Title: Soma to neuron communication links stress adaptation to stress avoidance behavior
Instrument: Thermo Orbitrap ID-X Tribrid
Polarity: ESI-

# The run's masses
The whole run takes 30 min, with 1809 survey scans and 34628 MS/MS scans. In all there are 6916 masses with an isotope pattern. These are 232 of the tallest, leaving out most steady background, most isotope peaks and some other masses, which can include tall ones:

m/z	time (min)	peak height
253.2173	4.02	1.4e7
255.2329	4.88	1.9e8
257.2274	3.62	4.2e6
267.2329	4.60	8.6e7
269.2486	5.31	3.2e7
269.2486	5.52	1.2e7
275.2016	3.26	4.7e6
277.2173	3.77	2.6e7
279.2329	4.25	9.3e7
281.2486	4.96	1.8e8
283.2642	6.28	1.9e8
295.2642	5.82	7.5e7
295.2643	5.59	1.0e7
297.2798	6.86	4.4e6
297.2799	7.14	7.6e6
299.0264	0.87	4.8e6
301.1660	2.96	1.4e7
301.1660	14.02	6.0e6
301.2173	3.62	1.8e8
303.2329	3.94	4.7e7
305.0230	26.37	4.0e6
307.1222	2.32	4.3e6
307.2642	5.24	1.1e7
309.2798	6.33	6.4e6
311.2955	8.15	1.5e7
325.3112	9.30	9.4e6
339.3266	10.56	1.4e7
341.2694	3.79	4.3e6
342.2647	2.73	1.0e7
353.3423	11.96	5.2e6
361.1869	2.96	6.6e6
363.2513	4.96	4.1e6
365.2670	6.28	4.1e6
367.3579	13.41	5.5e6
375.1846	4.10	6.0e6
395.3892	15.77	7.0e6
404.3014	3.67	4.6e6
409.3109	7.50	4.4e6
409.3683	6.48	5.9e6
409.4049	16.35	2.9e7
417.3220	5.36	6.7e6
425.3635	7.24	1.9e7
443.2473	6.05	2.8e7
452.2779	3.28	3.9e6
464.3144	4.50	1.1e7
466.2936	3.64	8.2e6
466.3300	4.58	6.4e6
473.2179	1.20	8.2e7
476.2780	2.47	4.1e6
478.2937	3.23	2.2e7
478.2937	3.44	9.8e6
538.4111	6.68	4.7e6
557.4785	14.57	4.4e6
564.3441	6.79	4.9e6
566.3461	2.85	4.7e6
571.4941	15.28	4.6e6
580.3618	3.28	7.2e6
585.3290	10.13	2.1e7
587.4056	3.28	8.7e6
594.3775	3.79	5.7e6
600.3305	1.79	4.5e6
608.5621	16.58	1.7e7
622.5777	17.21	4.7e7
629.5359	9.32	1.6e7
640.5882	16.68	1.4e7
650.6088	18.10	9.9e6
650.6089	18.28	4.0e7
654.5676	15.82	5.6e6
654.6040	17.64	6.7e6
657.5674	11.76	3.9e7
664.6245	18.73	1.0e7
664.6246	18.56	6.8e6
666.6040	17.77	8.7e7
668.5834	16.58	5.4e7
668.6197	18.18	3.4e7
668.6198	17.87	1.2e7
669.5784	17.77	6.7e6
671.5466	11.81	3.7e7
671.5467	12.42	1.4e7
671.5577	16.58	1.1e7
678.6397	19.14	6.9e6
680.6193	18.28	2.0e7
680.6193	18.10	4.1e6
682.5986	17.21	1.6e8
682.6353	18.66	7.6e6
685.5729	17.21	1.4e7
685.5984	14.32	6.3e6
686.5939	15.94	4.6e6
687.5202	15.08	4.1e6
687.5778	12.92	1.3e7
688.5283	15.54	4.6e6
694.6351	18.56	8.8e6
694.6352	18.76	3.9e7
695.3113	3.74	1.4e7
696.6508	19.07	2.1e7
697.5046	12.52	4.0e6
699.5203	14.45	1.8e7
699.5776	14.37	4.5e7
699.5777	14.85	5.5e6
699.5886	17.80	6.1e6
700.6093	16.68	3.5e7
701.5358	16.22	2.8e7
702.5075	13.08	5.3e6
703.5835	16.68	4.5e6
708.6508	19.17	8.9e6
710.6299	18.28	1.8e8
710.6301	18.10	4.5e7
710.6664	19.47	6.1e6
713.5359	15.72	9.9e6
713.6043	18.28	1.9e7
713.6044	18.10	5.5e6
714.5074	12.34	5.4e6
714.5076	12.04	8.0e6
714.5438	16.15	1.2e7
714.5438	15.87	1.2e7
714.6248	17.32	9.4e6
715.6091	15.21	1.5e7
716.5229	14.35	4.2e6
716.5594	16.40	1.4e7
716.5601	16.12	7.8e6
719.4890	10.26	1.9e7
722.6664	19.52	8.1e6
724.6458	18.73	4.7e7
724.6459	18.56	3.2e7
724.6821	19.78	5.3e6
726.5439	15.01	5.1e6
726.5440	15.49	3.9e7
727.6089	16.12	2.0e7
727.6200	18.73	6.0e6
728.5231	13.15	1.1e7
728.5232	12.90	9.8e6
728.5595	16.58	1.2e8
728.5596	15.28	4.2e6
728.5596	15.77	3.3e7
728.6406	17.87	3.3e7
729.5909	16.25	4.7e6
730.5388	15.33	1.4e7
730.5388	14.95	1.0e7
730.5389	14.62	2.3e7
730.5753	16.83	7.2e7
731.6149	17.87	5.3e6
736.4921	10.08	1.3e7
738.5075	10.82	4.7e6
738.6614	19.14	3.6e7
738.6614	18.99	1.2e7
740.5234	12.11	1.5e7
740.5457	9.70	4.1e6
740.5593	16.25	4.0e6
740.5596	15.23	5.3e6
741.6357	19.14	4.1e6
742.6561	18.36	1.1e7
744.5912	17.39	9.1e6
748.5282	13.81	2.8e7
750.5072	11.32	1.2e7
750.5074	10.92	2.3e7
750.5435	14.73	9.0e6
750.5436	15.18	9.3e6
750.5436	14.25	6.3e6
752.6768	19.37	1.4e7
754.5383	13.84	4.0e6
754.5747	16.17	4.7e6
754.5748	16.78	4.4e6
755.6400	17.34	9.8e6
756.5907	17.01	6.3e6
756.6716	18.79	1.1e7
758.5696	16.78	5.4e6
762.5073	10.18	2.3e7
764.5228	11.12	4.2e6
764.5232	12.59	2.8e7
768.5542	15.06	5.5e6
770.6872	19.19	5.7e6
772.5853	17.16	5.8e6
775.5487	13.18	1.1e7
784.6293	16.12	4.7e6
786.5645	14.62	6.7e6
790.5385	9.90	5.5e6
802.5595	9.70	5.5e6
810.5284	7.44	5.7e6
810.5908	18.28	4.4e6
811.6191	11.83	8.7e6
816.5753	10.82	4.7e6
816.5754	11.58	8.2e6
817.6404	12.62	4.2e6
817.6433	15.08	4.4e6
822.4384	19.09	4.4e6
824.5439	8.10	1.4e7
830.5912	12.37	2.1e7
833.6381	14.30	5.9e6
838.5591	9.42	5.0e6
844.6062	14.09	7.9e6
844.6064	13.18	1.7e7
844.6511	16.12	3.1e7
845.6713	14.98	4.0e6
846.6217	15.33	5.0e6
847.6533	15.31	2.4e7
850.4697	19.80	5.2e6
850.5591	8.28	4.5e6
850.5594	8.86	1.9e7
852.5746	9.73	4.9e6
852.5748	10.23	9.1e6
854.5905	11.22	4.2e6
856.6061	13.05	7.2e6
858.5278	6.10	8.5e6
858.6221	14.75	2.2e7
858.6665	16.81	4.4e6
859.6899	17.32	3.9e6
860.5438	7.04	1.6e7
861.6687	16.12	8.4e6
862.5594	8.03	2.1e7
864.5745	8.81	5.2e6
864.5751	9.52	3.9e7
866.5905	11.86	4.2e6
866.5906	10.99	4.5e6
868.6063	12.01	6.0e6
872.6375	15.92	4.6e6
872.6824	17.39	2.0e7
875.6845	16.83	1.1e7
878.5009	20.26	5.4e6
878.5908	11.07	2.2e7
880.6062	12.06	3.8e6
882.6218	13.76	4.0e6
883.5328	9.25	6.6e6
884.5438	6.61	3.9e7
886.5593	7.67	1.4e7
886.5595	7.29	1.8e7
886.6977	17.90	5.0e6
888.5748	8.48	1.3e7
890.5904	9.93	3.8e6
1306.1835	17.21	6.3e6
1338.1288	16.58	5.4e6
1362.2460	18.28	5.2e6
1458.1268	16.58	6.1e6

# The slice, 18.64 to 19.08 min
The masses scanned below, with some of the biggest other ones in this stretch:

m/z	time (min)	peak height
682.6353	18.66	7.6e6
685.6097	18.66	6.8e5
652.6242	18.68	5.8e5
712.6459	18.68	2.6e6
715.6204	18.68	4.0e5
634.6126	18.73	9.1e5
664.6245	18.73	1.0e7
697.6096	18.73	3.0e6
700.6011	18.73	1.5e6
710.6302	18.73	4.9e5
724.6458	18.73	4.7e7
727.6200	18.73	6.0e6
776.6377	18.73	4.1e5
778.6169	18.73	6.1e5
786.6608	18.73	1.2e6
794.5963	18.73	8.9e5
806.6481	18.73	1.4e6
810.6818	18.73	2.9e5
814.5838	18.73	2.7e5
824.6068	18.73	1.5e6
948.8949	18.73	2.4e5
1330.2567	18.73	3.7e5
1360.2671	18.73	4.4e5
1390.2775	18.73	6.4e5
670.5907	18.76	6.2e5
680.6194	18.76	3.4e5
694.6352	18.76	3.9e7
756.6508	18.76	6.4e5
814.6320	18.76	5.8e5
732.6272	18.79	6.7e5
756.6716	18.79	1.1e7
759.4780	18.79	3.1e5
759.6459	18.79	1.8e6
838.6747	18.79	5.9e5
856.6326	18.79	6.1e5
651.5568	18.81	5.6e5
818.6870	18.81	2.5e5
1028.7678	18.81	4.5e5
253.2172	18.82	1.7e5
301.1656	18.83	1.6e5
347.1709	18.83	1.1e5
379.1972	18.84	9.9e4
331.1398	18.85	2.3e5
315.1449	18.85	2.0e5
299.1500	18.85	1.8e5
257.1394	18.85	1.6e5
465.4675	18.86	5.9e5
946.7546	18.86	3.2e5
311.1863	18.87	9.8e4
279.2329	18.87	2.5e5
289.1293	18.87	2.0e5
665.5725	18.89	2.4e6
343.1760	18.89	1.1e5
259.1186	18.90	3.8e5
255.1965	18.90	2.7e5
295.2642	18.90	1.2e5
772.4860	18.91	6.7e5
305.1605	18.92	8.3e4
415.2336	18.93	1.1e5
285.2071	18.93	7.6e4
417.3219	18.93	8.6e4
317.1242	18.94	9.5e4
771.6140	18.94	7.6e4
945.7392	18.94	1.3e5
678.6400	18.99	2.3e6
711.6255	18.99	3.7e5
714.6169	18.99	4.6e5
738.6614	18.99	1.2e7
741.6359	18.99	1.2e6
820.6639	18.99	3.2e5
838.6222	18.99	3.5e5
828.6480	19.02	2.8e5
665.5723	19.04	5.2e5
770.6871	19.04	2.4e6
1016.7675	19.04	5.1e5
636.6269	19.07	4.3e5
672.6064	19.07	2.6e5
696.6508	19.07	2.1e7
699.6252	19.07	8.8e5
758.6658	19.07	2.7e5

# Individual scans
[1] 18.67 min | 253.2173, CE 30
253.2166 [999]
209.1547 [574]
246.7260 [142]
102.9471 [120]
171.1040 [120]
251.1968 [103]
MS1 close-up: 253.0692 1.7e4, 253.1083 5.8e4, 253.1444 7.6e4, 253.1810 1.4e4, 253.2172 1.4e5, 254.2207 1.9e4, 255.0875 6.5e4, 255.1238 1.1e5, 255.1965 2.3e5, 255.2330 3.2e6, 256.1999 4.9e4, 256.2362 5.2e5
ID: Ion C16H29O2-, likely [M-H]- of C16H30O2; structure open. Estimated probability 0.73. The spectrum may be mixed.
Peak formulas, by exact mass:
  m/z 209.1547 C13H21O2- (C3H8 lost)
  m/z 253.2166 C16H29O2- precursor

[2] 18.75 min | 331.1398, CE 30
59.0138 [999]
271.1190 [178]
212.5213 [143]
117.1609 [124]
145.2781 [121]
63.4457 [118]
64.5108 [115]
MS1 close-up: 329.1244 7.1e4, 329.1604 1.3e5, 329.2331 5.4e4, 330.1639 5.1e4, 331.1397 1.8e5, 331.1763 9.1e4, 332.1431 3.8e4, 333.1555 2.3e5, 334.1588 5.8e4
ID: Ion formula C15H23O8-; adduct and structure open. Estimated probability 0.98.
Peak formulas, by exact mass:
  m/z 59.0138 C2H3O2-
  m/z 271.1190 C13H19O6- (C2H4O2 lost)

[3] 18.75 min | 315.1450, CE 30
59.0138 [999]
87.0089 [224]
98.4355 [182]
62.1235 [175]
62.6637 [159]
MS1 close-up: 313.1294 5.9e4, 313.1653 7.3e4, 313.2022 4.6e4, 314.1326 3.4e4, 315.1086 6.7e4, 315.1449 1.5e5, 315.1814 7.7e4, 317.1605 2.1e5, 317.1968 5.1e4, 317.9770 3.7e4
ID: Tentative composition C15H23O7-. Estimated probability 0.68.
Peak formulas, by exact mass:
  m/z 59.0138 C2H3O2-
  m/z 87.0089 C3H3O3-

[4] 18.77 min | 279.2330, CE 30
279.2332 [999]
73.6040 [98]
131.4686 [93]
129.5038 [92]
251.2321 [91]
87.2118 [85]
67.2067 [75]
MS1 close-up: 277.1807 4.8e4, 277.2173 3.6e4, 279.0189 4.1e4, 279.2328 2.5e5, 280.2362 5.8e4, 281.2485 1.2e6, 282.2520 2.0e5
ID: Tentative composition C18H31O2-. Another ion of the same compound would help confirm this.

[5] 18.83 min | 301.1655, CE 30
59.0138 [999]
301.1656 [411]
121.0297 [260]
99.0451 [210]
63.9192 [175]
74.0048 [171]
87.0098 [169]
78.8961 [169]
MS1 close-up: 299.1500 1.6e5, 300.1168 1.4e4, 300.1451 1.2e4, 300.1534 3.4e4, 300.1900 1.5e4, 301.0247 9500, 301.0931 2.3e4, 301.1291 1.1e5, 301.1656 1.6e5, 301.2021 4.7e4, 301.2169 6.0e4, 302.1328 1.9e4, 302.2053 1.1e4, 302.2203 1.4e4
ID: Ion formula C15H25O6-; adduct and structure open. Estimated probability 0.99.
Peak formulas, by exact mass:
  m/z 59.0138 C2H3O2-
  m/z 99.0451 C5H7O2-
  m/z 121.0297 C7H5O2-
  m/z 301.1656 C15H25O6- precursor

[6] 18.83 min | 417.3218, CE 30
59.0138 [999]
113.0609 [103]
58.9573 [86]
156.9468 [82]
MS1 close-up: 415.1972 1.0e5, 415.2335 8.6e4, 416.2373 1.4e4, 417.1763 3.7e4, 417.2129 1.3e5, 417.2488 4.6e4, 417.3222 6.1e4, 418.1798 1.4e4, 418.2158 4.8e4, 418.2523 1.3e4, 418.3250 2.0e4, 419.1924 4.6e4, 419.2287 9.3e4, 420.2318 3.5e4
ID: Ion formula C23H45O6-; adduct and structure open. Estimated probability 0.94.
Peak formulas, by exact mass:
  m/z 59.0138 C2H3O2-
  m/z 113.0609 C6H9O2-

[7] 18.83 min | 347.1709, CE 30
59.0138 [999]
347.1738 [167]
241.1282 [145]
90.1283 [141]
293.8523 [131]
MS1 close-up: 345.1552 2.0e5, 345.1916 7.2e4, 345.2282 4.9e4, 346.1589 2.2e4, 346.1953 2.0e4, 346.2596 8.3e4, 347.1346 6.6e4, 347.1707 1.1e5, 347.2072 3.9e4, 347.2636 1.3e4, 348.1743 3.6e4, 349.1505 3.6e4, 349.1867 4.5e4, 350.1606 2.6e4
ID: Ion formula C16H27O8-; adduct and structure open. Estimated probability 0.92.
Peak formulas, by exact mass:
  m/z 59.0138 C2H3O2-
  m/z 347.1738 C16H27O8- precursor

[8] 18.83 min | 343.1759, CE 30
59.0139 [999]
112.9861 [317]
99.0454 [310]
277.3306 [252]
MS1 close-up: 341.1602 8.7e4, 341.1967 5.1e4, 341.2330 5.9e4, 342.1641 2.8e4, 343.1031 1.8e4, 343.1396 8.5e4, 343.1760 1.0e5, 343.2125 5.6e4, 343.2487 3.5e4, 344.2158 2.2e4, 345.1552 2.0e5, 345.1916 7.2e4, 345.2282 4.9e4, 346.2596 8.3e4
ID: Ion formula C17H27O7-; adduct and structure open. Estimated probability 0.94.
Peak formulas, by exact mass:
  m/z 59.0139 C2H3O2-
  m/z 99.0454 C5H7O2-

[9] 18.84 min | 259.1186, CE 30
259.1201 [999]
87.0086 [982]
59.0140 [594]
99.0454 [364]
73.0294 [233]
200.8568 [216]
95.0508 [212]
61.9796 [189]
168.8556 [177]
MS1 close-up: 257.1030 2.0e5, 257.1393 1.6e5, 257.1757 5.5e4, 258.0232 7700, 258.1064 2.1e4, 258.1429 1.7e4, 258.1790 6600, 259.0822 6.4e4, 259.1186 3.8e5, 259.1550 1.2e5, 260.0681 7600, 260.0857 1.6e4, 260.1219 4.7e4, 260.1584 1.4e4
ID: Ion formula C12H19O6-; adduct and structure open. Estimated probability 1.00.
Peak formulas, by exact mass:
  m/z 59.0140 C2H3O2-
  m/z 73.0294 C3H5O2- (C9H14O4 lost)
  m/z 87.0086 C3H3O3- (C9H16O3 lost)
  m/z 95.0508 C6H7O- (C6H12O5 lost)
  m/z 99.0454 C5H7O2- (C7H12O4 lost)
  m/z 259.1201 C12H19O6- precursor

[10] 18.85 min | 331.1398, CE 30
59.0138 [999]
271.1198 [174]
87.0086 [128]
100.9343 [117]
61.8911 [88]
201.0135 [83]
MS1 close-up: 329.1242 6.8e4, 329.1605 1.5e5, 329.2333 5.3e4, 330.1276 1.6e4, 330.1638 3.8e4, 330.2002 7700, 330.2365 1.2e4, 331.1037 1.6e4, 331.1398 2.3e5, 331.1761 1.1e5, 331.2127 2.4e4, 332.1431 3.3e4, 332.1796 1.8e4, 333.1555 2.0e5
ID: Ion formula C15H23O8-; adduct and structure open. Estimated probability 0.99.
Peak formulas, by exact mass:
  m/z 59.0138 C2H3O2-
  m/z 87.0086 C3H3O3-

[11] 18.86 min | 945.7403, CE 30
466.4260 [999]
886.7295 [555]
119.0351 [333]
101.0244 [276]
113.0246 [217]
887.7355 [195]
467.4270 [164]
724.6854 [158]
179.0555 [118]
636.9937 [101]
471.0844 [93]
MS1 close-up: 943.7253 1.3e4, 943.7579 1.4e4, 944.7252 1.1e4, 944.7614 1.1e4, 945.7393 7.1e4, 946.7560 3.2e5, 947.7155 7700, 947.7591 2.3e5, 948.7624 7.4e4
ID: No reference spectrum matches. No confident formula.

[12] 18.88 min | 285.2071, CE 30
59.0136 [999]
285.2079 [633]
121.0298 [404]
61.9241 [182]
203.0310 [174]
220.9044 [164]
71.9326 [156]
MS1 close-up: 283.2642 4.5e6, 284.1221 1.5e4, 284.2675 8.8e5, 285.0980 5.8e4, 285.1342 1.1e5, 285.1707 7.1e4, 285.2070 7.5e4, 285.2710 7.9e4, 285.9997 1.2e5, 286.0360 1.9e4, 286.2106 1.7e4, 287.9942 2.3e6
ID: Tentative composition C16H29O4-. A better scan would help confirm this. Estimated probability 0.88. The spectrum may be mixed.
Peak formulas, by exact mass:
  m/z 59.0136 C2H3O2-
  m/z 121.0298 C7H5O2-
  m/z 285.2079 C16H29O4- precursor

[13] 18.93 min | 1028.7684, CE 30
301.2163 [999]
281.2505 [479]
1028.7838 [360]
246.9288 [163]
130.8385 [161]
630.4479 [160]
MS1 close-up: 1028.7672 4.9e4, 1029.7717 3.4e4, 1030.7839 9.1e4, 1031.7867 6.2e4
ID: Ion C61H107NO9P-, likely [M-H]- of C61H108NO9P; structure open.

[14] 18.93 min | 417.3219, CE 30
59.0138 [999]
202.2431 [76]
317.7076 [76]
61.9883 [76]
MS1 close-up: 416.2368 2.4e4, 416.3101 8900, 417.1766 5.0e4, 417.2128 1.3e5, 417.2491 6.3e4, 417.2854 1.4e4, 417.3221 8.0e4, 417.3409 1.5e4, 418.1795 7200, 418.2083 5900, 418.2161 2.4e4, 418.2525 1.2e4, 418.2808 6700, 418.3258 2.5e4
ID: Ion formula C23H45O6-; adduct and structure open. Estimated probability 0.94.
Peak formulas, by exact mass:
  m/z 59.0138 C2H3O2-

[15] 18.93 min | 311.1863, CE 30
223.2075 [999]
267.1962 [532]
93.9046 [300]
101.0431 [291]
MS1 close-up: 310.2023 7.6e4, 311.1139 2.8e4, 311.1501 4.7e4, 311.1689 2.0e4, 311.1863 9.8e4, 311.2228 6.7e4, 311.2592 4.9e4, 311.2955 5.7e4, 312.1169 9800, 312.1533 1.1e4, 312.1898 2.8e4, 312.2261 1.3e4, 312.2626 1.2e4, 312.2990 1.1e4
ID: Tentatively COC(C)(C)CCCC(C)CC=C(C(=O)O)C(C)=CC(=O)O (C17H28O5, [M-H]-). Estimated probability 0.52. The spectrum may be mixed.
Chance of each structure for C17H28O5 [M-H]-:
  COC(C)(C)CCCC(C)CC=C(C(=O)O)C(C)=CC(=O)O, p=0.52
  not listed, p=0.48
Peak formulas, by exact mass:
  m/z 223.2075 C15H27O- (C2O4 lost)
  m/z 267.1962 C16H27O3- (CO2 lost)

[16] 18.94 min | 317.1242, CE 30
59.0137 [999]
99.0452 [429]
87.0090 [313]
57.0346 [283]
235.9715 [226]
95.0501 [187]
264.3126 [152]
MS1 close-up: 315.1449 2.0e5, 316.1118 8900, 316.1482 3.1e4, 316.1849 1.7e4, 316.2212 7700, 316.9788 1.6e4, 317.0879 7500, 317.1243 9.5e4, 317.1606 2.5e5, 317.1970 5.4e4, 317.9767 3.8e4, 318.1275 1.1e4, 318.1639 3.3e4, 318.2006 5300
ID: Tentative composition C14H21O8-. Estimated probability 0.57. The spectrum may be mixed.
Peak formulas, by exact mass:
  m/z 57.0346 C3H5O-
  m/z 59.0137 C2H3O2-
  m/z 87.0090 C3H3O3-
  m/z 95.0501 C6H7O-
  m/z 99.0452 C5H7O2-

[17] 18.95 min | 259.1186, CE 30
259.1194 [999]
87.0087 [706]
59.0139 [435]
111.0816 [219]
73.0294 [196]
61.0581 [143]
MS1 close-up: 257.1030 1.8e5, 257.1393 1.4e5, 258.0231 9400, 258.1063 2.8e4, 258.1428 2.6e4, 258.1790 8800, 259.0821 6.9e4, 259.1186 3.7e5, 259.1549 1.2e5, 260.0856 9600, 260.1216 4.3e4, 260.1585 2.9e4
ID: Ion formula C12H19O6-; adduct and structure open. Estimated probability 0.96.
Chance of each structure for C12H20O6 [M-H]-:
  8-[(2S,4S)-2,4-dihydroxy-3-oxooxolan-2-yl]octanoic acid, O=C(O)CCCCCCCC1(O)OCC(O)C1=O, p=0.09
  O=C(C(O)C1CCCCC1)C1OC(O)C(O)C1O, p=0.03
  not listed, p=0.88
Peak formulas, by exact mass:
  m/z 59.0139 C2H3O2-
  m/z 73.0294 C3H5O2- (C9H14O4 lost)
  m/z 87.0087 C3H3O3- (C9H16O3 lost)
  m/z 111.0816 C7H11O- (C5H8O5 lost)
  m/z 259.1194 C12H19O6- precursor

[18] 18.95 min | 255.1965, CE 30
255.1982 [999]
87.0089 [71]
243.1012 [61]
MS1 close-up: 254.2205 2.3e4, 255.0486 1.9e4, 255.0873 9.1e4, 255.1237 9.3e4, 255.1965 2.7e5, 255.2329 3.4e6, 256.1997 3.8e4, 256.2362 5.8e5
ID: Tentative composition C15H27O3-. A better scan would help confirm this. Estimated probability 0.83. The spectrum may be mixed.
Peak formulas, by exact mass:
  m/z 87.0089 C3H3O3- (C12H24 lost)
  m/z 255.1982 C15H27O3- precursor

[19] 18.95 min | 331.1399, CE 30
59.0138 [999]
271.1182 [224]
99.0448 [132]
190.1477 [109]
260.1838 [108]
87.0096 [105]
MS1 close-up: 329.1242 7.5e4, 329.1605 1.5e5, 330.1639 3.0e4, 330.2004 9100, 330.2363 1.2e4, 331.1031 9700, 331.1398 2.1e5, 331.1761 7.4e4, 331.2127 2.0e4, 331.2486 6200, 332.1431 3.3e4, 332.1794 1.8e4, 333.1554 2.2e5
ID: Ion formula C15H23O8-; adduct and structure open. Estimated probability 0.99.
Peak formulas, by exact mass:
  m/z 59.0138 C2H3O2-
  m/z 87.0096 C3H3O3-
  m/z 99.0448 C5H7O2-
  m/z 271.1182 C13H19O6- (C2H4O2 lost)

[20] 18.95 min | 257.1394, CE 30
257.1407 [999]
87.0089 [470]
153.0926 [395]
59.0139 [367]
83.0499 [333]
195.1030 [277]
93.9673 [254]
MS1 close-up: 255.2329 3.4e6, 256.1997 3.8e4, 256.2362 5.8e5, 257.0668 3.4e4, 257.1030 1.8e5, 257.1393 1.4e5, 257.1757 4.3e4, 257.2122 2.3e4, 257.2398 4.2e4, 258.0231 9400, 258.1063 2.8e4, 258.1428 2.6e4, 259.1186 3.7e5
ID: Ion formula C13H21O5-; adduct and structure open. Estimated probability 0.99.
Peak formulas, by exact mass:
  m/z 59.0139 C2H3O2- (C11H18O3 lost)
  m/z 83.0499 C5H7O- (C8H14O4 lost)
  m/z 87.0089 C3H3O3- (C10H18O2 lost)
  m/z 153.0926 C9H13O2- (C4H8O3 lost)
  m/z 195.1030 C11H15O3- (C2H6O2 lost)
  m/z 257.1407 C13H21O5- precursor

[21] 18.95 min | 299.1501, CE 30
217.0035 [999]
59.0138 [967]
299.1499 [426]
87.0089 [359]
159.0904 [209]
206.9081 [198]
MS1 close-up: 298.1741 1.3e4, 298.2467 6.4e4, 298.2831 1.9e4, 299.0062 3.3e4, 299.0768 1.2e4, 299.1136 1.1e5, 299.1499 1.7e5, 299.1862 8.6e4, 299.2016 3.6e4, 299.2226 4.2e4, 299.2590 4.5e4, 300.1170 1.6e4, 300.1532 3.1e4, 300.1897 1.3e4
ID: Ion formula C15H23O6-; adduct and structure open. Another ion of the same compound would help confirm this. The spectrum may be mixed.

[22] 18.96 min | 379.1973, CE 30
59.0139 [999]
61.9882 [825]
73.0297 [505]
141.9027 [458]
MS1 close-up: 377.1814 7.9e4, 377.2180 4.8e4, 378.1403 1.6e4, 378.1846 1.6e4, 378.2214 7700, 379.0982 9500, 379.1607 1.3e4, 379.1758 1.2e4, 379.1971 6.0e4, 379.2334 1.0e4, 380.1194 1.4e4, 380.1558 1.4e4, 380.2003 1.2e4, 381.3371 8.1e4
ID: Tentative composition C17H31O9-. Estimated probability 0.86.
Peak formulas, by exact mass:
  m/z 59.0139 C2H3O2-
  m/z 73.0297 C3H5O2-

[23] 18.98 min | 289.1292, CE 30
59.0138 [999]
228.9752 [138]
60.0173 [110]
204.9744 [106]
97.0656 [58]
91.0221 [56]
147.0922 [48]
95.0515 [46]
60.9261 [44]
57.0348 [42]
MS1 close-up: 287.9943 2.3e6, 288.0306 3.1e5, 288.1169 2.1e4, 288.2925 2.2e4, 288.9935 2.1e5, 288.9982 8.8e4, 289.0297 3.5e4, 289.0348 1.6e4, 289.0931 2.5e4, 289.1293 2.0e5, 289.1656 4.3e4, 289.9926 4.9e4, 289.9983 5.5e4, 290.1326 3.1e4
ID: Tentative composition C13H21O7-. A better scan would help confirm this. Estimated probability 0.79. The spectrum may be mixed.
Peak formulas, by exact mass:
  m/z 57.0348 C3H5O-
  m/z 59.0138 C2H3O2-
  m/z 97.0656 C6H9O- (C7H12O6 lost)

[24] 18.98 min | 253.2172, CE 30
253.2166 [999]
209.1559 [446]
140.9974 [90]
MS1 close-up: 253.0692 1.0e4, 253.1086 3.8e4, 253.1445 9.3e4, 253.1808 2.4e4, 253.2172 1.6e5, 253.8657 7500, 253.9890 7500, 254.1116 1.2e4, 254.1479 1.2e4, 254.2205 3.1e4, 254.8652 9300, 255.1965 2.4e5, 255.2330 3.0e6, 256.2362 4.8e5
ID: Ion formula C16H29O2-; adduct and structure open. A better scan would help confirm this. The spectrum may be mixed.

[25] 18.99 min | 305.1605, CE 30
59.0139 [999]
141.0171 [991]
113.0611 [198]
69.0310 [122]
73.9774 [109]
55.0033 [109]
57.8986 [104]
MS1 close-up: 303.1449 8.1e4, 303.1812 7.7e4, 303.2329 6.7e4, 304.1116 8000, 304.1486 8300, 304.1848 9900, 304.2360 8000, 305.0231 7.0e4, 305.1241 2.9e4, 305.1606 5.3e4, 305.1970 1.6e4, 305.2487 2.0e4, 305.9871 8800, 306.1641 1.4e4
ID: Ion formula C14H25O7-; adduct and structure open. Another ion of the same compound would help confirm this. Much of the strong signal is not assigned to this ion. The spectrum may be mixed.

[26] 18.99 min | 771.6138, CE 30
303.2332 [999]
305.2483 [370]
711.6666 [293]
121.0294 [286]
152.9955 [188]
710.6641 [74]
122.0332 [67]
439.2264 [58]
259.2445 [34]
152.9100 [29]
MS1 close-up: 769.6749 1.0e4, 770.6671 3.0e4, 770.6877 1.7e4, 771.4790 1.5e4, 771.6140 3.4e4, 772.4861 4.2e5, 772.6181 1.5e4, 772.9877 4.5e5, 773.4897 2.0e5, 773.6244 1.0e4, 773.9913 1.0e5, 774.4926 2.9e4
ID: Tentative composition C48H83O7-.
Peak formulas, by exact mass:
  m/z 121.0294 C7H5O2-
  m/z 303.2332 C20H31O2-
  m/z 305.2483 C20H33O2-

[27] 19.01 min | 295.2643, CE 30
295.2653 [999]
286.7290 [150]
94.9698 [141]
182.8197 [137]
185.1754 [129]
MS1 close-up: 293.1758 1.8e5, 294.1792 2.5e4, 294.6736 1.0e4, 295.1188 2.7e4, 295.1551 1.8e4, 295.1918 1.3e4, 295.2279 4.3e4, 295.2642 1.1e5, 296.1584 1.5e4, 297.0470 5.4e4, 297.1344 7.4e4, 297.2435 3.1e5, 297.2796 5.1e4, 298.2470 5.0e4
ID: Tentative composition C19H35O2-. A better scan would help confirm this. The spectrum may be mixed.

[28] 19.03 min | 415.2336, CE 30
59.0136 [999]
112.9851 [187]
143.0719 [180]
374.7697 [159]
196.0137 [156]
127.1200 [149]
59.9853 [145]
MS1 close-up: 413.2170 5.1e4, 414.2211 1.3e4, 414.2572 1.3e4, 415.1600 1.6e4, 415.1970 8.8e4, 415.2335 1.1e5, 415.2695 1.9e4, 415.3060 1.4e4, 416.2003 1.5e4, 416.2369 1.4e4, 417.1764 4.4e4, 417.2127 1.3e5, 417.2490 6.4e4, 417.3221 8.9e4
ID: Ion formula C21H35O8-; adduct and structure open. A better scan would help confirm this. Estimated probability 0.96. The spectrum may be mixed.
Peak formulas, by exact mass:
  m/z 59.0136 C2H3O2-
  m/z 143.0719 C7H11O3-

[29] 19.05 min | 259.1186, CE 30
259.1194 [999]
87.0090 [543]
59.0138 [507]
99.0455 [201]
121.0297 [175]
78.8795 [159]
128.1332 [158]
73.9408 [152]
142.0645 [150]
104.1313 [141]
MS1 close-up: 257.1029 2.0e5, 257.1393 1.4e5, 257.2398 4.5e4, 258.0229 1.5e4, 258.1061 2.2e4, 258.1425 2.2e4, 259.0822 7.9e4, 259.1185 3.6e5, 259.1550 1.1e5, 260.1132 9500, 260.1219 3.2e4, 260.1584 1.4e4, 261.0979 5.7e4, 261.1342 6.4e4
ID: Ion C12H19O6-, likely [M+HCOO]- of C11H18O4; structure open. Estimated probability 0.75.
Peak formulas, by exact mass:
  m/z 59.0138 C2H3O2-
  m/z 87.0090 C3H3O3- (C9H16O3 lost)
  m/z 99.0455 C5H7O2- (C7H12O4 lost)
  m/z 121.0297 C7H5O2-
  m/z 259.1194 C12H19O6- precursor

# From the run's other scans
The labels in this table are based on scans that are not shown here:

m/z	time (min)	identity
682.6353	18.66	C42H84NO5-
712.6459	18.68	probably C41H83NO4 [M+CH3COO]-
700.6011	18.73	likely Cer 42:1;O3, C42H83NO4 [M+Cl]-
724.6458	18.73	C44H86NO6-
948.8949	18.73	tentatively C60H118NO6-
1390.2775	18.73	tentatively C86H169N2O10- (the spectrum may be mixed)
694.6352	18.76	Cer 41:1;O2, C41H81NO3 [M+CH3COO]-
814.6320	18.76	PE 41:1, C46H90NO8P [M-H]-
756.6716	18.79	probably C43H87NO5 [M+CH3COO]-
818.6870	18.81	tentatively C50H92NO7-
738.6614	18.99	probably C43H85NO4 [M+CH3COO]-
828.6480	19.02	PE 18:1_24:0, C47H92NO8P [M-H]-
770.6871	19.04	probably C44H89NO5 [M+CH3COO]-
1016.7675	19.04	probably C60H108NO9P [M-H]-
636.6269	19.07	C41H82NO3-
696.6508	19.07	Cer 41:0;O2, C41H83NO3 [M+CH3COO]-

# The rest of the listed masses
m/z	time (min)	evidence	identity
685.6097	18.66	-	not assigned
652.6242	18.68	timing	probably [M-H]- of the molecule that gives 712.6459 (C41H83NO4)
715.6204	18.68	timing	probably [M+NO3]- of the molecule that gives 712.6459 (C41H83NO4)
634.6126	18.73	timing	probably [M-H]- of the molecule that gives 694.6352 (Cer 41:1;O2)
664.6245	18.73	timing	probably [M-H]- of the molecule that gives 700.6011 (likely Cer 42:1;O3)
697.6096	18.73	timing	probably [M+NO3]- of the molecule that gives 694.6352 (Cer 41:1;O2)
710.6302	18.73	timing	probably [M+HCOO]- of the molecule that gives 700.6011 (likely Cer 42:1;O3)
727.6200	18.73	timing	probably [M+NO3]- of the molecule that gives 700.6011 (likely Cer 42:1;O3)
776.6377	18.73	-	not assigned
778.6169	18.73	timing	probably [M+CF3COO]- of the molecule that gives 700.6011 (likely Cer 42:1;O3)
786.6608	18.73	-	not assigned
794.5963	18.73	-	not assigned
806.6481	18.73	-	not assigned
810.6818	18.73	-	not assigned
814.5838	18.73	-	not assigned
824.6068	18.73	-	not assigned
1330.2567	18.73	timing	probably [2M-H]- of the molecule that gives 700.6011 (likely Cer 42:1;O3)
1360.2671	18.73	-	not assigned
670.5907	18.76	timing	probably [M+Cl]- of the molecule that gives 694.6352 (Cer 41:1;O2)
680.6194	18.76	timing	probably [M+HCOO]- of the molecule that gives 694.6352 (Cer 41:1;O2)
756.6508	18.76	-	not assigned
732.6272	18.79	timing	probably [M+Cl]- of the molecule that gives 756.6716 (C43H87NO5)
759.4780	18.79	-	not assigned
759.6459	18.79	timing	probably [M+NO3]- of the molecule that gives 756.6716 (C43H87NO5)
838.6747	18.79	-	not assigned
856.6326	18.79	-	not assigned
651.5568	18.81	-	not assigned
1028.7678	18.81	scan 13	probably C61H108NO9P [M-H]-
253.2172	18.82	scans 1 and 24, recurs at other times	probably C16H30O2 [M-H]- (the spectrum may be mixed) (perhaps background, or a peak's tail)
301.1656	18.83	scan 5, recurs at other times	C15H25O6- (perhaps background, or a peak's tail)
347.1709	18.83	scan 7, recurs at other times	C16H27O8- (perhaps background, or a peak's tail)
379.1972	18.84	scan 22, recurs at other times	tentatively C17H31O9- (perhaps background, or a peak's tail)
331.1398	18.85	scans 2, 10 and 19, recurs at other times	C15H23O8- (perhaps background, or a peak's tail)
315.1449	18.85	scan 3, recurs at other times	tentatively C15H23O7- (perhaps background, or a peak's tail)
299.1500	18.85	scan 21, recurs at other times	probably C15H23O6- (the spectrum may be mixed) (perhaps background, or a peak's tail)
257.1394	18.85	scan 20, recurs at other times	C13H21O5- (perhaps background, or a peak's tail)
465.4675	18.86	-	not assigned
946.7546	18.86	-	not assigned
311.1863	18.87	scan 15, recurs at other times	tentatively COC(C)(C)CCCC(C)CC=C(C(=O)O)C(C)=CC(=O)O, C17H28O5 [M-H]- (the spectrum may be mixed) (perhaps background, or a peak's tail)
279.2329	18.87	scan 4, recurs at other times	tentatively C18H31O2- (perhaps background, or a peak's tail)
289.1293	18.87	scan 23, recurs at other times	tentatively C13H21O7- (the spectrum may be mixed) (perhaps background, or a peak's tail)
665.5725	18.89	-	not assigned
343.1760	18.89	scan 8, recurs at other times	C17H27O7- (perhaps background, or a peak's tail)
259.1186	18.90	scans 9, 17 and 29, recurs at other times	probably C11H18O4 [M+HCOO]- (perhaps background, or a peak's tail)
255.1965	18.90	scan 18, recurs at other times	tentatively C15H27O3- (the spectrum may be mixed) (perhaps background, or a peak's tail)
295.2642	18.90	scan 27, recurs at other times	tentatively C19H35O2- (the spectrum may be mixed) (perhaps background, or a peak's tail)
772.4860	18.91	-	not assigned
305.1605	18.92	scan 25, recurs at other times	probably C14H25O7- (the spectrum may be mixed) (perhaps background, or a peak's tail)
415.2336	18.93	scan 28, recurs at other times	probably C21H35O8- (the spectrum may be mixed) (perhaps background, or a peak's tail)
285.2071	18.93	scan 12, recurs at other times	tentatively C16H29O4- (the spectrum may be mixed) (perhaps background, or a peak's tail)
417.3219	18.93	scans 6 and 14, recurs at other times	C23H45O6- (perhaps background, or a peak's tail)
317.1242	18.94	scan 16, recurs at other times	tentatively C14H21O8- (the spectrum may be mixed) (perhaps background, or a peak's tail)
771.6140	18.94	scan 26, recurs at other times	tentatively C48H83O7- (perhaps background, or a peak's tail)
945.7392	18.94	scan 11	not assigned
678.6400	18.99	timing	probably [M-H]- of the molecule that gives 738.6614 (C43H85NO4)
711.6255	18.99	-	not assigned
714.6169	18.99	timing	probably [M+Cl]- of the molecule that gives 738.6614 (C43H85NO4)
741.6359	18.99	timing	probably [M+NO3]- of the molecule that gives 738.6614 (C43H85NO4)
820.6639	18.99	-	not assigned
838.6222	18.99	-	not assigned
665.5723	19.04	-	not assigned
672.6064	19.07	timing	probably [M+Cl]- of the molecule that gives 696.6508 (Cer 41:0;O2)
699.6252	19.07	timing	probably [M+NO3]- of the molecule that gives 696.6508 (Cer 41:0;O2)
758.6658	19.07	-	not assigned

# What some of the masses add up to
- At 18.68 min, 3 masses probably come from one molecule, C41H83NO4: 712.6459 [M+CH3COO]-, 652.6242 [M-H]- and 715.6204 [M+NO3]-.
- At 18.73 min, 6 masses probably come from one molecule, likely Cer 42:1;O3 (C42H83NO4): 700.6011 [M+Cl]-, 664.6245 [M-H]-, 710.6302 [M+HCOO]-, 727.6200 [M+NO3]-, 778.6169 [M+CF3COO]- and 1330.2567 [2M-H]-.
- At 18.76 min, 5 masses probably come from one molecule, Cer 41:1;O2 (C41H81NO3): 694.6352 [M+CH3COO]-, 634.6126 [M-H]-, 680.6194 [M+HCOO]-, 670.5907 [M+Cl]- and 697.6096 [M+NO3]-.
- At 18.79 min, 3 masses probably come from one molecule, C43H87NO5: 756.6716 [M+CH3COO]-, 732.6272 [M+Cl]- and 759.6459 [M+NO3]-.
- At 18.99 min, 4 masses probably come from one molecule, C43H85NO4: 738.6614 [M+CH3COO]-, 678.6400 [M-H]-, 714.6169 [M+Cl]- and 741.6359 [M+NO3]-.
- At 19.07 min, 3 masses probably come from one molecule, Cer 41:0;O2 (C41H83NO3): 696.6508 [M+CH3COO]-, 672.6064 [M+Cl]- and 699.6252 [M+NO3]-.